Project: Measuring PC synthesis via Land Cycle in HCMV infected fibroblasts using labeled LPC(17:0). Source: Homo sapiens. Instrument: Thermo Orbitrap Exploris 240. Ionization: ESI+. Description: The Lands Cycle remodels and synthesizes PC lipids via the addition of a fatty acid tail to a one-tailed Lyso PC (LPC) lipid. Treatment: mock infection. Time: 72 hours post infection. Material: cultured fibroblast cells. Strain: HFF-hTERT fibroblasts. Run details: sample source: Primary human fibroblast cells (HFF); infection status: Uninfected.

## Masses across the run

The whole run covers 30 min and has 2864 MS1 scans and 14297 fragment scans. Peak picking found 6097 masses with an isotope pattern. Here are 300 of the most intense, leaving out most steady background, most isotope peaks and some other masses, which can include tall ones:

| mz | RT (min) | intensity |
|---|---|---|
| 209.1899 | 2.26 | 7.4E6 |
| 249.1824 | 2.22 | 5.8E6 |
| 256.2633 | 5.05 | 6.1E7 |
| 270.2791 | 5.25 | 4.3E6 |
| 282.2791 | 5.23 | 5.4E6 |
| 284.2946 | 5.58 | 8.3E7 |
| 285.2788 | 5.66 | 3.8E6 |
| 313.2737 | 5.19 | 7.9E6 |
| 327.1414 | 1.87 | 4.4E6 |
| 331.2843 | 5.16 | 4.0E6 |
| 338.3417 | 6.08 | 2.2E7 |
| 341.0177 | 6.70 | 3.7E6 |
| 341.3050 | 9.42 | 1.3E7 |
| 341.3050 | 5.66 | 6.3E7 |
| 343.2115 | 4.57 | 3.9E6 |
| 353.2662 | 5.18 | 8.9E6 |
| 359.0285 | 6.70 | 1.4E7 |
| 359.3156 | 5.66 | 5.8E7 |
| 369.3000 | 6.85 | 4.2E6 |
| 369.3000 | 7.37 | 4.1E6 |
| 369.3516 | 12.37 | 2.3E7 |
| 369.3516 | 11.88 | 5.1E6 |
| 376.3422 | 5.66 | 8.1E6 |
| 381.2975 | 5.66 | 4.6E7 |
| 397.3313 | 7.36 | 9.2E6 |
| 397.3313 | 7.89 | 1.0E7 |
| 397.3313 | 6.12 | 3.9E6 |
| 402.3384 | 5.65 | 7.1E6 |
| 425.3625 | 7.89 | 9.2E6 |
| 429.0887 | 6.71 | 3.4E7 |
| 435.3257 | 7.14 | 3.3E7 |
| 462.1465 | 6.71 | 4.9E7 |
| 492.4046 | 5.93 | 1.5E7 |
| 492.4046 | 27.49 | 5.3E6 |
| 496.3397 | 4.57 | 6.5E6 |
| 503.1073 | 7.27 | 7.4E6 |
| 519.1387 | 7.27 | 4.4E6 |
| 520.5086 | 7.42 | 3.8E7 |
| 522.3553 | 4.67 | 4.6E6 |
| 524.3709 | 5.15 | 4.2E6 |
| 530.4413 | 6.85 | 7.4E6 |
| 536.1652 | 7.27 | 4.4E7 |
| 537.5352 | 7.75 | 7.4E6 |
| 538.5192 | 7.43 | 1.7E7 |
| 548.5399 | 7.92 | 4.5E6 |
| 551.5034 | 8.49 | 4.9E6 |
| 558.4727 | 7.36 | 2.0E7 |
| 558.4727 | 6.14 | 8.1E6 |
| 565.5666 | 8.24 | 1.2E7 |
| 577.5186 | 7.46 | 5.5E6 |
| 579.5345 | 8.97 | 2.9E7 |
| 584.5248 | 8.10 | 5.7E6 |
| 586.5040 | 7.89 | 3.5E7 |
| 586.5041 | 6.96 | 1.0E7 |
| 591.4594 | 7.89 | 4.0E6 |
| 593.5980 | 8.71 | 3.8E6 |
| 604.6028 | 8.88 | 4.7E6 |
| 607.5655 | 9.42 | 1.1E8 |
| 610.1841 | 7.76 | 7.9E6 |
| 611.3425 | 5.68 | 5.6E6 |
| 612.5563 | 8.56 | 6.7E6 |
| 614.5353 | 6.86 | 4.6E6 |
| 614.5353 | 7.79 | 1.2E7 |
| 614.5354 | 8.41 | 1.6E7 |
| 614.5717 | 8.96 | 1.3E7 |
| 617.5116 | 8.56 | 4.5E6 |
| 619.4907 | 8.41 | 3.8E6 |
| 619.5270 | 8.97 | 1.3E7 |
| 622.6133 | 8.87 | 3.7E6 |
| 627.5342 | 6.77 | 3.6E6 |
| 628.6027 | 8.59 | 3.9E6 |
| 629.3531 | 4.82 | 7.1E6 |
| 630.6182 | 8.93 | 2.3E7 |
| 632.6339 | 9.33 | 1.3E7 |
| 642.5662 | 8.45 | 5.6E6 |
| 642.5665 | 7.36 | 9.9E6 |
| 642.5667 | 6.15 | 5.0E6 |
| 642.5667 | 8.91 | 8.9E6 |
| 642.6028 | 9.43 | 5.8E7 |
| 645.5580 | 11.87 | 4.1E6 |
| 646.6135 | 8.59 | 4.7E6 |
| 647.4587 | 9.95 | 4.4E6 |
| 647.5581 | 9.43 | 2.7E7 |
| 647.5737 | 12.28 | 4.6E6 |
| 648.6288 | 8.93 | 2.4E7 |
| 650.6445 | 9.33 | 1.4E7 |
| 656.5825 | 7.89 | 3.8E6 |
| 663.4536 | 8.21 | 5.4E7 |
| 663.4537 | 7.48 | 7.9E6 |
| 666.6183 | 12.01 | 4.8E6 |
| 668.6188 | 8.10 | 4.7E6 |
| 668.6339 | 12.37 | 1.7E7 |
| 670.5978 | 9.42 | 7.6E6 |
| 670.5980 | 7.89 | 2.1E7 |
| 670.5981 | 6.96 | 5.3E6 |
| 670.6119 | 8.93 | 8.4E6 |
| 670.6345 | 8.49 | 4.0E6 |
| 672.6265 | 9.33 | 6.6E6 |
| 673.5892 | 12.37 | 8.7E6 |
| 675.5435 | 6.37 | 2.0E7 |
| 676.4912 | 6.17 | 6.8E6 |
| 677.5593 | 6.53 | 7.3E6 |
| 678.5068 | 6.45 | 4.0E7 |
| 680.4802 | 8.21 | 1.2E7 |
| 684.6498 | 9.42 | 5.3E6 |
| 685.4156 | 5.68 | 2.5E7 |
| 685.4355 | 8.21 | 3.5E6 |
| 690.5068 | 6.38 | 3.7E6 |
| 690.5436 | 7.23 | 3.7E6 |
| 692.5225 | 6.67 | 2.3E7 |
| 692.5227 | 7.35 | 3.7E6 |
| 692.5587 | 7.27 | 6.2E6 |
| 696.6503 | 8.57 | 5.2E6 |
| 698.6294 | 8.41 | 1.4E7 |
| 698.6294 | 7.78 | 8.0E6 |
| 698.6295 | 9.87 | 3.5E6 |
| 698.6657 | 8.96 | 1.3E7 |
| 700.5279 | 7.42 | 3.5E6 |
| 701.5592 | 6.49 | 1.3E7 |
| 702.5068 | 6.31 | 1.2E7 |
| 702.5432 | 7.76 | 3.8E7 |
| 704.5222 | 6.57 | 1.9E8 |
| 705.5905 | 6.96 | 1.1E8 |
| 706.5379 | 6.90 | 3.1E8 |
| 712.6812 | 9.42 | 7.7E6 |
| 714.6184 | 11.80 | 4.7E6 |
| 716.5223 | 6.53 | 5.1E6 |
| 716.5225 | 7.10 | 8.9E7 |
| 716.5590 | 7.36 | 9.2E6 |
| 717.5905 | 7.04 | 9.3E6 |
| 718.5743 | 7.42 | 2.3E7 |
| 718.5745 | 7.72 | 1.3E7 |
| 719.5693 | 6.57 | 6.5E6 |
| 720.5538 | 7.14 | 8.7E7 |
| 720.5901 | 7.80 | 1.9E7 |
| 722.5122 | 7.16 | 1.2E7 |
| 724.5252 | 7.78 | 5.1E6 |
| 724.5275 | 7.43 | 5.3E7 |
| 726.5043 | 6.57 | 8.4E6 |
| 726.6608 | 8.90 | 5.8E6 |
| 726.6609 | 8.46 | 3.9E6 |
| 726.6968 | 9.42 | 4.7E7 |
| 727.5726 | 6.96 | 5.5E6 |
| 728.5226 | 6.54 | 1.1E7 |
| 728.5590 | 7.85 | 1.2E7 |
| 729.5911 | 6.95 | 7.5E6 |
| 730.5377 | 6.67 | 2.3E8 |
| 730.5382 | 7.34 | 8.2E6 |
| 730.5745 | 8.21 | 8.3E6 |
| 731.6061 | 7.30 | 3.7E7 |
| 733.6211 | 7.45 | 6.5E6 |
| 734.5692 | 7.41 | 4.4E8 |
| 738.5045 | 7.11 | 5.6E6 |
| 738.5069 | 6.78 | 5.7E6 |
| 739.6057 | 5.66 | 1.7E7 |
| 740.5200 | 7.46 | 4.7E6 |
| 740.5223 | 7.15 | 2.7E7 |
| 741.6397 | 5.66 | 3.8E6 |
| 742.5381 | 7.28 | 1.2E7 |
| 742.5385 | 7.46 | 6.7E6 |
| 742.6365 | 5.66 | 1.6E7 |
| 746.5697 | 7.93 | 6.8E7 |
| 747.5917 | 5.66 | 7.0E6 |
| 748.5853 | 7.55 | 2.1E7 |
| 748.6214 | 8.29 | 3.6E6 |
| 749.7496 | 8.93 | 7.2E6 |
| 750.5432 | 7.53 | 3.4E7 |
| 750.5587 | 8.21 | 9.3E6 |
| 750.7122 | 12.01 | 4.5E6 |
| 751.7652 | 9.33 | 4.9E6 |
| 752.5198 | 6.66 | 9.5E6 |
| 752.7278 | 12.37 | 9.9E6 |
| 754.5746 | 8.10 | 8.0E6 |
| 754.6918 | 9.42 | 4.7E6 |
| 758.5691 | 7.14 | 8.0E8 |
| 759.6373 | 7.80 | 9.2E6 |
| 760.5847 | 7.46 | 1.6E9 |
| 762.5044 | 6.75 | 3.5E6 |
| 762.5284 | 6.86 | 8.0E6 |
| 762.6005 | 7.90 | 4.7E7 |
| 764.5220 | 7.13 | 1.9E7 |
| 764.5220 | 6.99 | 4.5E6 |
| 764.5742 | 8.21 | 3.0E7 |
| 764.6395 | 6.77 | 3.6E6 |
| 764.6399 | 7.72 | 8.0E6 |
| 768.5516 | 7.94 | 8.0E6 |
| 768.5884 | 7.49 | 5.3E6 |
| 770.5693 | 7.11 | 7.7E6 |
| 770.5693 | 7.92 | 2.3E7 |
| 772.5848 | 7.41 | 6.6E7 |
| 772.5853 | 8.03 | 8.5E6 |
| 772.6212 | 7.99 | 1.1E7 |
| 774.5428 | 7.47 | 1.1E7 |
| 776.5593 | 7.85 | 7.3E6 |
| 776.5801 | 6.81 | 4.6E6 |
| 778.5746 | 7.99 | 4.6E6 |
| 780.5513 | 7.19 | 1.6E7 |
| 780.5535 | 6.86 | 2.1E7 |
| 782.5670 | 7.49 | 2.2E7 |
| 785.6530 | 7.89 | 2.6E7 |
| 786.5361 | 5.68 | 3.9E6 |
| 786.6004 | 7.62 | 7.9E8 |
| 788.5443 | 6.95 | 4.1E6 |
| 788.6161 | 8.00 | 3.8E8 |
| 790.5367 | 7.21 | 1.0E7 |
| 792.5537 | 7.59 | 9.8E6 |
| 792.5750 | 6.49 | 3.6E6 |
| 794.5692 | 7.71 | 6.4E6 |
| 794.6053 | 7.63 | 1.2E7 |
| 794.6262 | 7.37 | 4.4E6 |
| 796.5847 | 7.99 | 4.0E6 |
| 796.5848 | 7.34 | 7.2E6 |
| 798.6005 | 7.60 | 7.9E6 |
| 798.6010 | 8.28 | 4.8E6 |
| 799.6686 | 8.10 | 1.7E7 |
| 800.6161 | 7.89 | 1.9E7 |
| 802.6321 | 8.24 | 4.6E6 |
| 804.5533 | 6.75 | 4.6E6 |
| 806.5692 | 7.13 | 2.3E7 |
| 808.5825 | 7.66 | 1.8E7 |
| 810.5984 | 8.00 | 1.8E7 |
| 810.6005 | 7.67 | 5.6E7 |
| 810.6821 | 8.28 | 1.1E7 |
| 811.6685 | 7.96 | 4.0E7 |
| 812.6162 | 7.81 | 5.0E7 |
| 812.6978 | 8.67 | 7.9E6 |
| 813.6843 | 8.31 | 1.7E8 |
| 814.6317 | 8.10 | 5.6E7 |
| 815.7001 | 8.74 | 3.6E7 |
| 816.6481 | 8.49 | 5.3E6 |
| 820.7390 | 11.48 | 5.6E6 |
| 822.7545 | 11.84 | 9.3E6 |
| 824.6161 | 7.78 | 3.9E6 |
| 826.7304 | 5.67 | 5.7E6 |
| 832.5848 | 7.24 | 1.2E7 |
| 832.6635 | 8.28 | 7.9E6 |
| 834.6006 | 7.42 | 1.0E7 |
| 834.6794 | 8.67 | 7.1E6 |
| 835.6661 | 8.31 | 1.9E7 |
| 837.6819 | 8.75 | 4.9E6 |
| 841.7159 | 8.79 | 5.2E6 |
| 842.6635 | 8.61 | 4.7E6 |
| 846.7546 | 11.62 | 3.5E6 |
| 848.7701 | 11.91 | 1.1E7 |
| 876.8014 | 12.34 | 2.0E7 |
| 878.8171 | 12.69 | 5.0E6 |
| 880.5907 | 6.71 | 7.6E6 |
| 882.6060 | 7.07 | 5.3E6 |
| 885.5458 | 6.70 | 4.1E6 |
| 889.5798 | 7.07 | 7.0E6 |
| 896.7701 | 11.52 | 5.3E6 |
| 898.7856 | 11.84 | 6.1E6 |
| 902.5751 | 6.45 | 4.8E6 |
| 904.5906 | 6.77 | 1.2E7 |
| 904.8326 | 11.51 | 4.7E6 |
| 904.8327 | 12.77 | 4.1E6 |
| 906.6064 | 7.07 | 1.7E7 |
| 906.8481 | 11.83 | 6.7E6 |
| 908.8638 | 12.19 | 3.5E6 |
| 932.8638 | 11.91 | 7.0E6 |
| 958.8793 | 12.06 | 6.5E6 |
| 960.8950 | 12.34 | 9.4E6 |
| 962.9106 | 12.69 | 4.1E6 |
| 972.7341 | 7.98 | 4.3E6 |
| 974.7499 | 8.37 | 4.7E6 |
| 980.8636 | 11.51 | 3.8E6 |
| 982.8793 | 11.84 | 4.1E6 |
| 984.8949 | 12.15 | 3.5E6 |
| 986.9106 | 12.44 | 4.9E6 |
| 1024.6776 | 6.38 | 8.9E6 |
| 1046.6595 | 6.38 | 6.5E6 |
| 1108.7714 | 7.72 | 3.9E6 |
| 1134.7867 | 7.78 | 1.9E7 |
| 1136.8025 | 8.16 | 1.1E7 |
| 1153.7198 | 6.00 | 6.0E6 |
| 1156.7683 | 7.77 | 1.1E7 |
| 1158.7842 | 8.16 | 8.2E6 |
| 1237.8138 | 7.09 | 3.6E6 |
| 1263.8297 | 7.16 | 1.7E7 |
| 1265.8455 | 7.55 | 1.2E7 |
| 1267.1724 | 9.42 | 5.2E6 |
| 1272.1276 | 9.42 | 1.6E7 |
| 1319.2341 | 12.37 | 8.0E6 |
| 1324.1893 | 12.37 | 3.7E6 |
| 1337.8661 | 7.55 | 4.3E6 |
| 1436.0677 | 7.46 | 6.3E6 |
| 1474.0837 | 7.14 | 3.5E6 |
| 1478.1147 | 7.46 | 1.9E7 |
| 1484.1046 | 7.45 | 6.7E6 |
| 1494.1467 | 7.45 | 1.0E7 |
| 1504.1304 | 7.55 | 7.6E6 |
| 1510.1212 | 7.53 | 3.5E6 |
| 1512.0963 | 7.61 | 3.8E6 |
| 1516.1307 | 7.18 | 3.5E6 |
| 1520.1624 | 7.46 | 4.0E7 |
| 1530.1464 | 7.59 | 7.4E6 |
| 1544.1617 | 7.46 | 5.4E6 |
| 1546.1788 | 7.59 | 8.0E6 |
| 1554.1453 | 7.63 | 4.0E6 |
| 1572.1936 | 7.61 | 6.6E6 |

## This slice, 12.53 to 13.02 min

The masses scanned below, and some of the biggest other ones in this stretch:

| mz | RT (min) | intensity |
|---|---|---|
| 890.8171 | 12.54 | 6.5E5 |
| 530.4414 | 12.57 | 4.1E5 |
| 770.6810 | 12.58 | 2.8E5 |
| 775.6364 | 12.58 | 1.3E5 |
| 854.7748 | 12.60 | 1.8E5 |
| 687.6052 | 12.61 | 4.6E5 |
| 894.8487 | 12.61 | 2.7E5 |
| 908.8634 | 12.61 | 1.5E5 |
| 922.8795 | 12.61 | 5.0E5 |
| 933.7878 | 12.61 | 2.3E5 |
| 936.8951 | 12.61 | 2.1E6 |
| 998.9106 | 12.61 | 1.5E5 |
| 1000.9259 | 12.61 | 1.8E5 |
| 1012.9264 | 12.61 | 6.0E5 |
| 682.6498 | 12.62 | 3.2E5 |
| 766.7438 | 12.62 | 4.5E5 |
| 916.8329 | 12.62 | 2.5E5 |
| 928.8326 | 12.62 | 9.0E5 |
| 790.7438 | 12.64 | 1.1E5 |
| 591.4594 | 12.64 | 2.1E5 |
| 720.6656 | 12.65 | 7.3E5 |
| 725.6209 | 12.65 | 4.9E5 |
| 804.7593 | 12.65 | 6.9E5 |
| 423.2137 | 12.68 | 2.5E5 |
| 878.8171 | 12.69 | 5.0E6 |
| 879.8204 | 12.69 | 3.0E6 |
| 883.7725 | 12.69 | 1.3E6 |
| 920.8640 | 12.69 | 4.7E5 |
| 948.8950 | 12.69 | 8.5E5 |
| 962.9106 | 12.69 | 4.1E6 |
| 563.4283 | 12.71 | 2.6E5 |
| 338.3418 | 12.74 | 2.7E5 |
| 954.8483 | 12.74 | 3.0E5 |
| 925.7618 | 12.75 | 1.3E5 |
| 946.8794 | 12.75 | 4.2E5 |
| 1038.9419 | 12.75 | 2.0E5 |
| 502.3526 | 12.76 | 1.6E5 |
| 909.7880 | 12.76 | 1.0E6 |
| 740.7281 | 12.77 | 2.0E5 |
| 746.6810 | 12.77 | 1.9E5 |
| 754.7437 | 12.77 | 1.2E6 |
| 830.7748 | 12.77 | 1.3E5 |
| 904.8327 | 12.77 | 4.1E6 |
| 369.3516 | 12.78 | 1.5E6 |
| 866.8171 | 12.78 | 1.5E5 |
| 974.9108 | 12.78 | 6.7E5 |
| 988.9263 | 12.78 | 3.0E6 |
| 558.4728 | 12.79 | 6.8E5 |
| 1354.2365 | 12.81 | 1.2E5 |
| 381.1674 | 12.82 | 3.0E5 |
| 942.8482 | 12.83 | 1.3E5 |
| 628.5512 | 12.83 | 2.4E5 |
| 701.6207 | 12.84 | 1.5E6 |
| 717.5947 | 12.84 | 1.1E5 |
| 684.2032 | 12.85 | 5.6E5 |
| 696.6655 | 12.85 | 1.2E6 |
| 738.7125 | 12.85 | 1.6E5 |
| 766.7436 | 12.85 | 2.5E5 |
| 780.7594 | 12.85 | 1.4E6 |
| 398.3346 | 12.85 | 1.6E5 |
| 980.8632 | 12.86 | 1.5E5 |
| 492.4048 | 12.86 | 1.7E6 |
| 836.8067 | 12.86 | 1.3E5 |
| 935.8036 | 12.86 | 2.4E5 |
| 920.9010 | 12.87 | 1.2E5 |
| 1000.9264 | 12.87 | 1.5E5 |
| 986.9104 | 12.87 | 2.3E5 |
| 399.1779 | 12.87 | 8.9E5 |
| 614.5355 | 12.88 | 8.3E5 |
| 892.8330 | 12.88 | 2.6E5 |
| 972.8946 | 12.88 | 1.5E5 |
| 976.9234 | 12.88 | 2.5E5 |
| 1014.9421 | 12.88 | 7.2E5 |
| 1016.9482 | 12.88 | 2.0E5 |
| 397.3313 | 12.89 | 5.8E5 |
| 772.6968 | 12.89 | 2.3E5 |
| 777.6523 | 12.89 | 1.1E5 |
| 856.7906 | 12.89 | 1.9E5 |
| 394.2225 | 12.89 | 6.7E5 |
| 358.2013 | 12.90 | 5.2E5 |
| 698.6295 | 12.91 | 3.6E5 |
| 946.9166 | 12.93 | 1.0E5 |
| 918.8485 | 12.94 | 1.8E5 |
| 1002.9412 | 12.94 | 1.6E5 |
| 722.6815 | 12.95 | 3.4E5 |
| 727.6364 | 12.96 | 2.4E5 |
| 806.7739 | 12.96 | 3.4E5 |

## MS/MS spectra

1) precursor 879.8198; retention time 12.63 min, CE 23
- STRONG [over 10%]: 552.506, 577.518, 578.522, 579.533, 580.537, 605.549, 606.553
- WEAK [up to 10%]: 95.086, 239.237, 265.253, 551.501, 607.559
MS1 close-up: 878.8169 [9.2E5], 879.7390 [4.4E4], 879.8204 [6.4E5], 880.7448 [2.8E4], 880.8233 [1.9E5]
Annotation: Composition C55H108NO6+; not identified further. What was isolated is the M+1 isotope of that ion.

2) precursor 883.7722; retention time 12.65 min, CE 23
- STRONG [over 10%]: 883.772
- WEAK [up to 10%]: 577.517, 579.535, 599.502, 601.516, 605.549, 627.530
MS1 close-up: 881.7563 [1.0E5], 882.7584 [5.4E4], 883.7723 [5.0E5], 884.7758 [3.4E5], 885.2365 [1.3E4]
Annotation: C55H104NaO6+; most likely C55H104O6 as [M+Na]+. No structure assigned. Likely class: Glycerolipids.
Peak formulas, by exact mass: 579.535 = C37H71O4+; 599.502 = C37H68NaO4+; 601.516 = C37H70NaO4+; 627.530 = C39H72NaO4+; 883.772 = C55H104NaO6+ (precursor)

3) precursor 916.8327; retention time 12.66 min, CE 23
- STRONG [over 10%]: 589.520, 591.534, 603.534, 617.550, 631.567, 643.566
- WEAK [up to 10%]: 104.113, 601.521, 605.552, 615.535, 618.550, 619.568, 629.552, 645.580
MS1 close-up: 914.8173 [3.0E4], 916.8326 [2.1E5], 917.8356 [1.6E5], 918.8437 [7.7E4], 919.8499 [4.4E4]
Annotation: Lipid: TG 55:3 (C58H106O6, [M+NH4]+).
Peak formulas, by exact mass: 589.520 = C38H69O4+; 591.534 = C38H71O4+; 603.534 = C39H71O4+; 605.552 = C39H73O4+; 615.535 = C40H71O4+; 617.550 = C40H73O4+; 629.552 = C41H73O4+; 631.567 = C41H75O4+; 643.566 = C42H75O4+; 645.580 = C42H77O4+

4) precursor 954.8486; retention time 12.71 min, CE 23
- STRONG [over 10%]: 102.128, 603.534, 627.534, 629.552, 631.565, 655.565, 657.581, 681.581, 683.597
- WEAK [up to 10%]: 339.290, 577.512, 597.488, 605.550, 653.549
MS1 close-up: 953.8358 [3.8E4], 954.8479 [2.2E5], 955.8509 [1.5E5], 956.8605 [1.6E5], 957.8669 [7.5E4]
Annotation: Composition C61H112NO6+; not identified further. Likely class: Glycerolipids.
Peak formulas, by exact mass: 339.290 = C21H39O3+; 597.488 = C39H65O4+; 603.534 = C39H71O4+; 605.550 = C39H73O4+; 627.534 = C41H71O4+; 629.552 = C41H73O4+; 631.565 = C41H75O4+; 653.549 = C43H73O4+; 655.565 = C43H75O4+; 657.581 = C43H77O4+; 681.581 = C45H77O4+; 683.597 = C45H79O4+

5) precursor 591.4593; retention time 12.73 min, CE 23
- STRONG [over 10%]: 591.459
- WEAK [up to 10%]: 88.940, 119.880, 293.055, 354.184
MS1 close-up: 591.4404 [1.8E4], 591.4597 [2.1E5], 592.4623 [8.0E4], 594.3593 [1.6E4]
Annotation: Composition C34H64NaO6+; not identified further. Another ion of the same compound would help confirm this.

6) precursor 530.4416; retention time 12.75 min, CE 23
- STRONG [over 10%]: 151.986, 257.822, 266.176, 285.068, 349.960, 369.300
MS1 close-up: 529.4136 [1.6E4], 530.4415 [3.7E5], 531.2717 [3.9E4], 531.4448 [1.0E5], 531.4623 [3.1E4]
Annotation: Ion formula probably C30H60NO6+.
Peak formulas, by exact mass: 266.176 = C15H24NO3+; 369.300 = C22H41O4+

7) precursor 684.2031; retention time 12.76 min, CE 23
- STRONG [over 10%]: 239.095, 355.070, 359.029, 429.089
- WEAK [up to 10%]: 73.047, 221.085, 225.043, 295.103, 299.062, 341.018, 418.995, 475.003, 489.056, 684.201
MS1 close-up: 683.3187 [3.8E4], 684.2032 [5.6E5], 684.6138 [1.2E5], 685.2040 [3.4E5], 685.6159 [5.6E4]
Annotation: Likely siloxane background ion.

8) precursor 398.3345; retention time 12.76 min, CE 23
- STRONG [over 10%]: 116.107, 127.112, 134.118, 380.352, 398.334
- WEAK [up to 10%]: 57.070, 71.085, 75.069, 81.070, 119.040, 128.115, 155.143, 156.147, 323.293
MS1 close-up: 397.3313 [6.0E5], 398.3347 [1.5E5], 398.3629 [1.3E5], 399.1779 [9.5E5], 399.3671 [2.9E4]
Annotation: Composition C24H45O4+; not identified further. What was isolated is the M+1 isotope of that ion.

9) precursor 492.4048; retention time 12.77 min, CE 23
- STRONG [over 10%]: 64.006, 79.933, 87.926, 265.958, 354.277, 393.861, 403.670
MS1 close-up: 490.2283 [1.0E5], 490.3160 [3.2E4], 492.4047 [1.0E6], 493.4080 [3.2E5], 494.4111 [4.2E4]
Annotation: Ion formula probably C30H54NO4+. This scan alone may not settle the call. Some main peaks are unassigned, so the spectrum may be mixed.

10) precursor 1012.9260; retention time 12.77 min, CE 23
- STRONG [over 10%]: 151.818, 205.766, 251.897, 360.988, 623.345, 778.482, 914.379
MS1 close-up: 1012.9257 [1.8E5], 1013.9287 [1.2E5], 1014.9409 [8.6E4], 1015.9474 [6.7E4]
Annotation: Ion formula probably C65H122NO6+. Some main peaks are unassigned, so the spectrum may be mixed.

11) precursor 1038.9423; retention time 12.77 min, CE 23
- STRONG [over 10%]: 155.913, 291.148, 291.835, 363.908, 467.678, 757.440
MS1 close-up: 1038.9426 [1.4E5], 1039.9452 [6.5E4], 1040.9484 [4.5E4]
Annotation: Ion formula probably C67H124NO6+. This scan alone may not settle the call. Some main peaks are unassigned, so the spectrum may be mixed.

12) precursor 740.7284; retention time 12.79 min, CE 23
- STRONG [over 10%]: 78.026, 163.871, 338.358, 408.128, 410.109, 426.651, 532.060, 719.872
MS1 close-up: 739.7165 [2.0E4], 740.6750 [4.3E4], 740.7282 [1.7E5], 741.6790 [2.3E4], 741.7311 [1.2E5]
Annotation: Ion formula probably C50H94NO2+. This scan alone may not settle the call. Some main peaks are unassigned, so the spectrum may be mixed.

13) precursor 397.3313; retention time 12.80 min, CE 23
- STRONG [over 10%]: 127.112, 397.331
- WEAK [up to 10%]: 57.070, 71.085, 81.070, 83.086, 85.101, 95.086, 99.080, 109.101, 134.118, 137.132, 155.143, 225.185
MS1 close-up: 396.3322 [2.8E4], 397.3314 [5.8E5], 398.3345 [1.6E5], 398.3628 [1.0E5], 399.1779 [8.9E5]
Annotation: Composition C24H45O4+; not identified further. Likely class: Fatty Acyls.
Structure candidates for C24H46O5 [M+H-H2O]+, most likely first: [2-(hydroxymethyl)-2-(octanoyloxymethyl)butyl] decanoate, CCCCCCCCCC(=O)OCC(CC)(CO)COC(=O)CCCCCCC, p=0.18; something else, p=0.82
Peak formulas, by exact mass: 57.070 = C4H9+; 71.085 = C5H11+; 81.070 = C6H9+; 83.086 = C6H11+; 85.101 = C6H13+; 95.086 = C7H11+; 99.080 = C6H11O+; 109.101 = C8H13+; 127.112 = C8H15O+; 137.132 = C10H17+; 155.143 = C10H19O+; 225.185 = C14H25O2+; 397.331 = C24H45O4+ (precursor)

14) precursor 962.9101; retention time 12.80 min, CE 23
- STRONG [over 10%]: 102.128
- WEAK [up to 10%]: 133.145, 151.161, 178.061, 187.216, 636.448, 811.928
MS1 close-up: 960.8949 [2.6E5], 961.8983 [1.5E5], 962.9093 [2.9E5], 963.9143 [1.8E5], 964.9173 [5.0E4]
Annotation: Ion formula probably C61H120NO6+. This scan alone may not settle the call.

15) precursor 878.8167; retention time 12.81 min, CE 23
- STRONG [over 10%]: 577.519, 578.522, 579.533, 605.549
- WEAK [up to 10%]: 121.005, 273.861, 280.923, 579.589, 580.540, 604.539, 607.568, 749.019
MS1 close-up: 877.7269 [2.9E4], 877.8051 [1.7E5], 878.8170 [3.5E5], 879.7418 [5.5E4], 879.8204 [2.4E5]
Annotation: Elutes with scan 2, and together they fit one molecule, C55H104O6, as [M+Na]+ there and [M+NH4]+ here. [M+NH4]+ of TG 52:1, C55H104O6 (rule-based lipid annotation).
Peak formulas, by exact mass: 577.519 = C37H69O4+; 579.533 = C37H71O4+; 605.549 = C39H73O4+

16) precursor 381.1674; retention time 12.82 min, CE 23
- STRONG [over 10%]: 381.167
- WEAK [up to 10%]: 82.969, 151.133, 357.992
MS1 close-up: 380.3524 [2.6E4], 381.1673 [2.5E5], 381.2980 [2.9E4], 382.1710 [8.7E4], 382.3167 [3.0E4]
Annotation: Ion formula probably C21H26NaO5+. Another ion of the same compound would help confirm this.

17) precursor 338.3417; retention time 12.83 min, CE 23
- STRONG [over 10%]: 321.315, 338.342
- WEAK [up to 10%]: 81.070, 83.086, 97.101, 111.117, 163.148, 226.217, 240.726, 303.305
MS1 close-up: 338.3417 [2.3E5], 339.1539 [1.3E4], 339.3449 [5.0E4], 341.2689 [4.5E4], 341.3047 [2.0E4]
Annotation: Tentatively the lipid FA 22:1 amide (C22H43NO, [M+H]+).
Peak formulas, by exact mass: 81.070 = C6H9+; 83.086 = C6H11+; 97.101 = C7H13+; 111.117 = C8H15+; 163.148 = C12H19+; 226.217 = C14H28NO+; 303.305 = C22H39+; 321.315 = C22H41O+; 338.342 = C22H44NO+ (precursor)

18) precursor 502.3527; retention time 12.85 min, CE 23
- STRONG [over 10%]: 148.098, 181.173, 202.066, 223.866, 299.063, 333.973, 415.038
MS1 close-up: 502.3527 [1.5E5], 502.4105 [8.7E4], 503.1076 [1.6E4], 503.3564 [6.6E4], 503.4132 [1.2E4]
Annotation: Ion formula probably C30H48NO5+. Some main peaks are unassigned, so the spectrum may be mixed.

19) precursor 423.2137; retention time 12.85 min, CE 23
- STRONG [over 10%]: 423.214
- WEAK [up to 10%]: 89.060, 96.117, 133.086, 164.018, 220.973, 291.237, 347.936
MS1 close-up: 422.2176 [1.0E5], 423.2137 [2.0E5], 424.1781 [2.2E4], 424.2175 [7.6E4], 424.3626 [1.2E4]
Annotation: Ion formula probably C24H32NaO5+. Another ion of the same compound would help confirm this.

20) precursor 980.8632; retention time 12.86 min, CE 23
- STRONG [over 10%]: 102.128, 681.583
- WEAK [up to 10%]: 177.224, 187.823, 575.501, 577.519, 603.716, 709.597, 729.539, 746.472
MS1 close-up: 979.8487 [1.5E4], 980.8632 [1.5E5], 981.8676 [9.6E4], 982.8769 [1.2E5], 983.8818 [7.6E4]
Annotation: Ion formula probably C63H114NO6+. Likely class: Glycerolipids.
Peak formulas, by exact mass: 577.519 = C37H69O4+; 681.583 = C45H77O4+

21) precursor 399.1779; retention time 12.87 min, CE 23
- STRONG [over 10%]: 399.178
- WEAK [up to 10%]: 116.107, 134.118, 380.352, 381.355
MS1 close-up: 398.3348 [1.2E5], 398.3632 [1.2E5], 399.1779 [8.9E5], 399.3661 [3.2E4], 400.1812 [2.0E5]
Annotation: Ion formula probably C21H28NaO6+. Another ion of the same compound would help confirm this.

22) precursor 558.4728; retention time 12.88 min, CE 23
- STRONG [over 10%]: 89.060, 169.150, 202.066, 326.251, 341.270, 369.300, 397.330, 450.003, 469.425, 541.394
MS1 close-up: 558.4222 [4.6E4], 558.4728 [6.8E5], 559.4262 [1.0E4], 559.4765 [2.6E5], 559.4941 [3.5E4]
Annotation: Ion formula probably C32H64NO6+.
Peak formulas, by exact mass: 369.300 = C22H41O4+; 397.330 = C24H45O4+; 469.425 = C29H57O4+

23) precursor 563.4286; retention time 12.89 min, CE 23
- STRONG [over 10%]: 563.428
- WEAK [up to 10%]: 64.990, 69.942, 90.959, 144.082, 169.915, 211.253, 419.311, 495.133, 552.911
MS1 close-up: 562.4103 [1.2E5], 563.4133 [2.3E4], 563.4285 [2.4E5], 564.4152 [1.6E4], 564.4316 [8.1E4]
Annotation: Composition C32H60NaO6+; not identified further. Another ion of the same compound would help confirm this.

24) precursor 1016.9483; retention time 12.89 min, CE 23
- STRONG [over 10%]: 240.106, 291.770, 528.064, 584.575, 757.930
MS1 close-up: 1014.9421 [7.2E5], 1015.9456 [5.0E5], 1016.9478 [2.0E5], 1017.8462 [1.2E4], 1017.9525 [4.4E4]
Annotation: Ion formula probably C65H124NO6+. What was isolated is the M+2 isotope of that ion.

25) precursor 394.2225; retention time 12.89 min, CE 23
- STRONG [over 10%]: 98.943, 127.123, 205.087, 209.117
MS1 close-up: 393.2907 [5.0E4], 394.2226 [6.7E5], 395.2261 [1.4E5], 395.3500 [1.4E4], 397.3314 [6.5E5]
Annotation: Ion formula probably C21H32NO6+. This scan alone may not settle the call.
Peak formulas, by exact mass: 205.087 = C12H13O3+; 209.117 = C12H17O3+

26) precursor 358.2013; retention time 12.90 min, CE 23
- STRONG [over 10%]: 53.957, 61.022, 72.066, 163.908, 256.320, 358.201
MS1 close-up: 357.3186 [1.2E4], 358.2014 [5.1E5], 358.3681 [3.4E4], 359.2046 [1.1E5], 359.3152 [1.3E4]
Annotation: Ion formula probably C21H28NO4+.

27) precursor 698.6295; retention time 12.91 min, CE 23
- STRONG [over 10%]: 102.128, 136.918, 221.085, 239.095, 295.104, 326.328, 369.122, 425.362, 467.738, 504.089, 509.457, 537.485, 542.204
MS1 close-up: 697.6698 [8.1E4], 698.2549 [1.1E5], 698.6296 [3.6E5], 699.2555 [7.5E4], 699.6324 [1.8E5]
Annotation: Composition C42H84NO6+; not identified further.

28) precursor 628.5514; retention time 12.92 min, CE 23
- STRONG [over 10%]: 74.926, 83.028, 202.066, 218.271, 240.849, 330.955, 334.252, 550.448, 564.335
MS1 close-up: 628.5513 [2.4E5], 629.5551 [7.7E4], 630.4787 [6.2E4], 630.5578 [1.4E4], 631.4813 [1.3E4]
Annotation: Ion formula probably C37H74NO6+. This scan alone may not settle the call. Some main peaks are unassigned, so the spectrum may be mixed.

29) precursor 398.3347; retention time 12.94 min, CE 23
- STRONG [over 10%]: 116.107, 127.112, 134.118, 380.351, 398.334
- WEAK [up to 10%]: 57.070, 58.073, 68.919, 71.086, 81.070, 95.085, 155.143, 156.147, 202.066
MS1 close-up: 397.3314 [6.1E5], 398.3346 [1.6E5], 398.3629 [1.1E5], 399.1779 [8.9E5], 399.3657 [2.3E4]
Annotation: Composition C24H45O4+; not identified further. What was isolated is the M+1 isotope of that ion.

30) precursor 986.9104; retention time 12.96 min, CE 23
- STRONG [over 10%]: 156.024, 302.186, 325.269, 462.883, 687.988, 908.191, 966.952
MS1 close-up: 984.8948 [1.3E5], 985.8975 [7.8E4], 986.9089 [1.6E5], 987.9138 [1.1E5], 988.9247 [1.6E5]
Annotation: Ion formula probably C63H120NO6+. Some main peaks are unassigned, so the spectrum may be mixed.

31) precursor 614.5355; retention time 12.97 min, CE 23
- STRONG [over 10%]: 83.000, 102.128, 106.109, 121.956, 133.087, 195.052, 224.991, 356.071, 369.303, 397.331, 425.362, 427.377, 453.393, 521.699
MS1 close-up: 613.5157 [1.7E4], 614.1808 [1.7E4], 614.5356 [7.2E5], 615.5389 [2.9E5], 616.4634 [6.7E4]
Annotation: Composition C36H72NO6+; not identified further. Likely class: Glycerolipids.
Peak formulas, by exact mass: 397.331 = C24H45O4+; 425.362 = C26H49O4+; 427.377 = C26H51O4+; 453.393 = C28H53O4+

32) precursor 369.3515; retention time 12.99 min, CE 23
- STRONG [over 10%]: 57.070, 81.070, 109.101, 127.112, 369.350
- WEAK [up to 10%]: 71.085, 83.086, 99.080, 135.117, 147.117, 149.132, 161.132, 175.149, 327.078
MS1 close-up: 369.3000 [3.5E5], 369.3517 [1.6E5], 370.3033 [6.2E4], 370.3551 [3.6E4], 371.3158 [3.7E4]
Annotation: Composition C27H45+; not identified further. This scan alone may not settle the call. The spectrum may be mixed.

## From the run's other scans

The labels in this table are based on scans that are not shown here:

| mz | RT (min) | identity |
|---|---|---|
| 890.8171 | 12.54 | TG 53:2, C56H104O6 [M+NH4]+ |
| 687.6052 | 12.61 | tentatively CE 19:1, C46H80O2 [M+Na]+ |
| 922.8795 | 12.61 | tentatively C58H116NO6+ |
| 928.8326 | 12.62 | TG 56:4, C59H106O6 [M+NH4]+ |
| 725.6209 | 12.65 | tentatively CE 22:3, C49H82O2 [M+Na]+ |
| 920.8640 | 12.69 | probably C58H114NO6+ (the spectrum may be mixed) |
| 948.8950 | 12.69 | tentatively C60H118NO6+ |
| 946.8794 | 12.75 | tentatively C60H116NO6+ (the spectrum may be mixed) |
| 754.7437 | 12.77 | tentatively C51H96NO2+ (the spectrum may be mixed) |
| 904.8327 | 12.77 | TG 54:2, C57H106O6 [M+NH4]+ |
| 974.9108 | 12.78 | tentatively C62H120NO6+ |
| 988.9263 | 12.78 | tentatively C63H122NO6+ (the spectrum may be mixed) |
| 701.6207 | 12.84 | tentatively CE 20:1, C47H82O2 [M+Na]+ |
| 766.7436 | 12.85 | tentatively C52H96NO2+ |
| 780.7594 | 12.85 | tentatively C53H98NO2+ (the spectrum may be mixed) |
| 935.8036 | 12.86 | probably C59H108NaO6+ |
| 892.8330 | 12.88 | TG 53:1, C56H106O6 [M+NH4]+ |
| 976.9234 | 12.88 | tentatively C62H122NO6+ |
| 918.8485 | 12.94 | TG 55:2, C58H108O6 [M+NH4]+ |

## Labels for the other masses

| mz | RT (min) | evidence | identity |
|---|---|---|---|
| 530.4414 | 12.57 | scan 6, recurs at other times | tentatively C30H60NO6+ (perhaps background, or a peak's tail) |
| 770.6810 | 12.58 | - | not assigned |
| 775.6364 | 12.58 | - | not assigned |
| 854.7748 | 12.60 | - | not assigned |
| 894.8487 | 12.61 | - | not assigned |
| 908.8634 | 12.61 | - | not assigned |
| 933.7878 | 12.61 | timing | probably [M+Na]+ of the molecule that gives 928.8326 (TG 56:4) |
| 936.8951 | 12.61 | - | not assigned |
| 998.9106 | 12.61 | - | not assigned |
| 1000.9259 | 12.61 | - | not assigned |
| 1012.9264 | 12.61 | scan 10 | tentatively C65H122NO6+ (the spectrum may be mixed) |
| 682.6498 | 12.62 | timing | probably [M+NH4]+ of the molecule that gives 687.6052 (tentatively CE 19:1) |
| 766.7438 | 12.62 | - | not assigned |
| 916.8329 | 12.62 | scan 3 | TG 55:3, C58H106O6 [M+NH4]+ |
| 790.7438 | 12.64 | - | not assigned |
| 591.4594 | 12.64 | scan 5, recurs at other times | probably C34H64NaO6+ (perhaps background, or a peak's tail) |
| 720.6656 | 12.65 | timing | probably [M+NH4]+ of the molecule that gives 725.6209 (tentatively CE 22:3) |
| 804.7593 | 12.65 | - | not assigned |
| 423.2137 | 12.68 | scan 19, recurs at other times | tentatively C24H32NaO5+ (perhaps background, or a peak's tail) |
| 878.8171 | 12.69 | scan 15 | TG 52:1, C55H104O6 [M+NH4]+ |
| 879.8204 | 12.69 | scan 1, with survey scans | probably an isotope peak of 878.8171 |
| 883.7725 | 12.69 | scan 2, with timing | probably [M+Na]+ of the molecule that gives 878.8171 (TG 52:1) |
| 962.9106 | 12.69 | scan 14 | tentatively C61H120NO6+ |
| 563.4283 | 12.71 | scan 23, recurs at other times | probably C32H60NaO6+ (perhaps background, or a peak's tail) |
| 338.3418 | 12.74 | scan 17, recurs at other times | tentatively FA 22:1 amide, C22H43NO [M+H]+, usually a lab contaminant (perhaps background, or a peak's tail) |
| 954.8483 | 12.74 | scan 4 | C61H112NO6+ |
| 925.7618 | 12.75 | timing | probably [M+K]+ of the molecule that gives 904.8327 (TG 54:2) |
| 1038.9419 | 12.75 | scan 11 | tentatively C67H124NO6+ (the spectrum may be mixed) |
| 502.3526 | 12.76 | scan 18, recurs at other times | tentatively C30H48NO5+ (the spectrum may be mixed) (perhaps background, or a peak's tail) |
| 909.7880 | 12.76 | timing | probably [M+Na]+ of the molecule that gives 904.8327 (TG 54:2) |
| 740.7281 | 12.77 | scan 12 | tentatively C50H94NO2+ (the spectrum may be mixed) |
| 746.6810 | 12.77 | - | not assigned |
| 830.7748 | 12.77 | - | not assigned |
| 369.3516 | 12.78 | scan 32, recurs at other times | probably C27H45+ (the spectrum may be mixed) (perhaps background, or a peak's tail) |
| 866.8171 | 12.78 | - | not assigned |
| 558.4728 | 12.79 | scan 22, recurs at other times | tentatively C32H64NO6+ (perhaps background, or a peak's tail) |
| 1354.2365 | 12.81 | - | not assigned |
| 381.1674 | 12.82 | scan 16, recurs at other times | tentatively C21H26NaO5+ (perhaps background, or a peak's tail) |
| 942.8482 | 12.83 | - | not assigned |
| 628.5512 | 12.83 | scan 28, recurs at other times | tentatively C37H74NO6+ (the spectrum may be mixed) (perhaps background, or a peak's tail) |
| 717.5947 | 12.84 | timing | probably [M+K]+ of the molecule that gives 701.6207 (tentatively CE 20:1) |
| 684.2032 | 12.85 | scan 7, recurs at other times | probably a siloxane background ion (perhaps background, or a peak's tail) |
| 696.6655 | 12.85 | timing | probably [M+NH4]+ of the molecule that gives 701.6207 (tentatively CE 20:1) |
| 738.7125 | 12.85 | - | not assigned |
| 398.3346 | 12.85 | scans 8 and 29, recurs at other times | perhaps an isotope peak of C24H45O4+ (perhaps background, or a peak's tail) |
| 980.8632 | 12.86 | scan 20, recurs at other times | tentatively C63H114NO6+ (perhaps background, or a peak's tail) |
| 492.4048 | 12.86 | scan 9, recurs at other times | tentatively C30H54NO4+ (the spectrum may be mixed) (perhaps background, or a peak's tail) |
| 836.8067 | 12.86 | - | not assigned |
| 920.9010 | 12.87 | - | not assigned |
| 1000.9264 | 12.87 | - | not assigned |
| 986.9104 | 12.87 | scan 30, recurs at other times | tentatively C63H120NO6+ (the spectrum may be mixed) (perhaps background, or a peak's tail) |
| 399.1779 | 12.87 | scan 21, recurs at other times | tentatively C21H28NaO6+ (perhaps background, or a peak's tail) |
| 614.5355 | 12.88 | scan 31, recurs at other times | C36H72NO6+ (perhaps background, or a peak's tail) |
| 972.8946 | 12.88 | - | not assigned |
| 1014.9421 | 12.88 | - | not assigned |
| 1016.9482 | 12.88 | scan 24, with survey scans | probably an isotope peak of 1014.9421 |
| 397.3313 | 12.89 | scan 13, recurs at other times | C24H45O4+ (perhaps background, or a peak's tail) |
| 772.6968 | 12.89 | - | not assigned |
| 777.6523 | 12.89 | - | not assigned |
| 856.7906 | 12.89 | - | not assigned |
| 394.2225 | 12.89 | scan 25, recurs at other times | tentatively C21H32NO6+ (perhaps background, or a peak's tail) |
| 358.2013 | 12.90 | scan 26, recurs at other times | tentatively C21H28NO4+ (perhaps background, or a peak's tail) |
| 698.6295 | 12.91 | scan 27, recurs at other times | probably C42H84NO6+ (perhaps background, or a peak's tail) |
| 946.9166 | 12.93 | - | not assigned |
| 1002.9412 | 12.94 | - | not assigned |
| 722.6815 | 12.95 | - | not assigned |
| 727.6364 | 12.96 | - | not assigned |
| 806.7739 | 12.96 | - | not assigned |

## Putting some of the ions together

- At 12.61 min, 2 masses probably come from one molecule, tentatively CE 19:1 (C46H80O2): 687.6052 [M+Na]+ and 682.6498 [M+NH4]+.
- At 12.62 min, 2 masses probably come from one molecule, TG 56:4 (C59H106O6): 928.8326 [M+NH4]+ and 933.7878 [M+Na]+.
- At 12.65 min, 2 masses probably come from one molecule, tentatively CE 22:3 (C49H82O2): 725.6209 [M+Na]+ and 720.6656 [M+NH4]+.
- At 12.69 min, 2 masses probably come from one molecule, TG 52:1 (C55H104O6): 878.8171 [M+NH4]+ and 883.7725 [M+Na]+.
- At 12.77 min, 3 masses probably come from one molecule, TG 54:2 (C57H106O6): 904.8327 [M+NH4]+, 909.7880 [M+Na]+ and 925.7618 [M+K]+.
- At 12.84 min, 3 masses probably come from one molecule, tentatively CE 20:1 (C47H82O2): 701.6207 [M+Na]+, 696.6655 [M+NH4]+ and 717.5947 [M+K]+.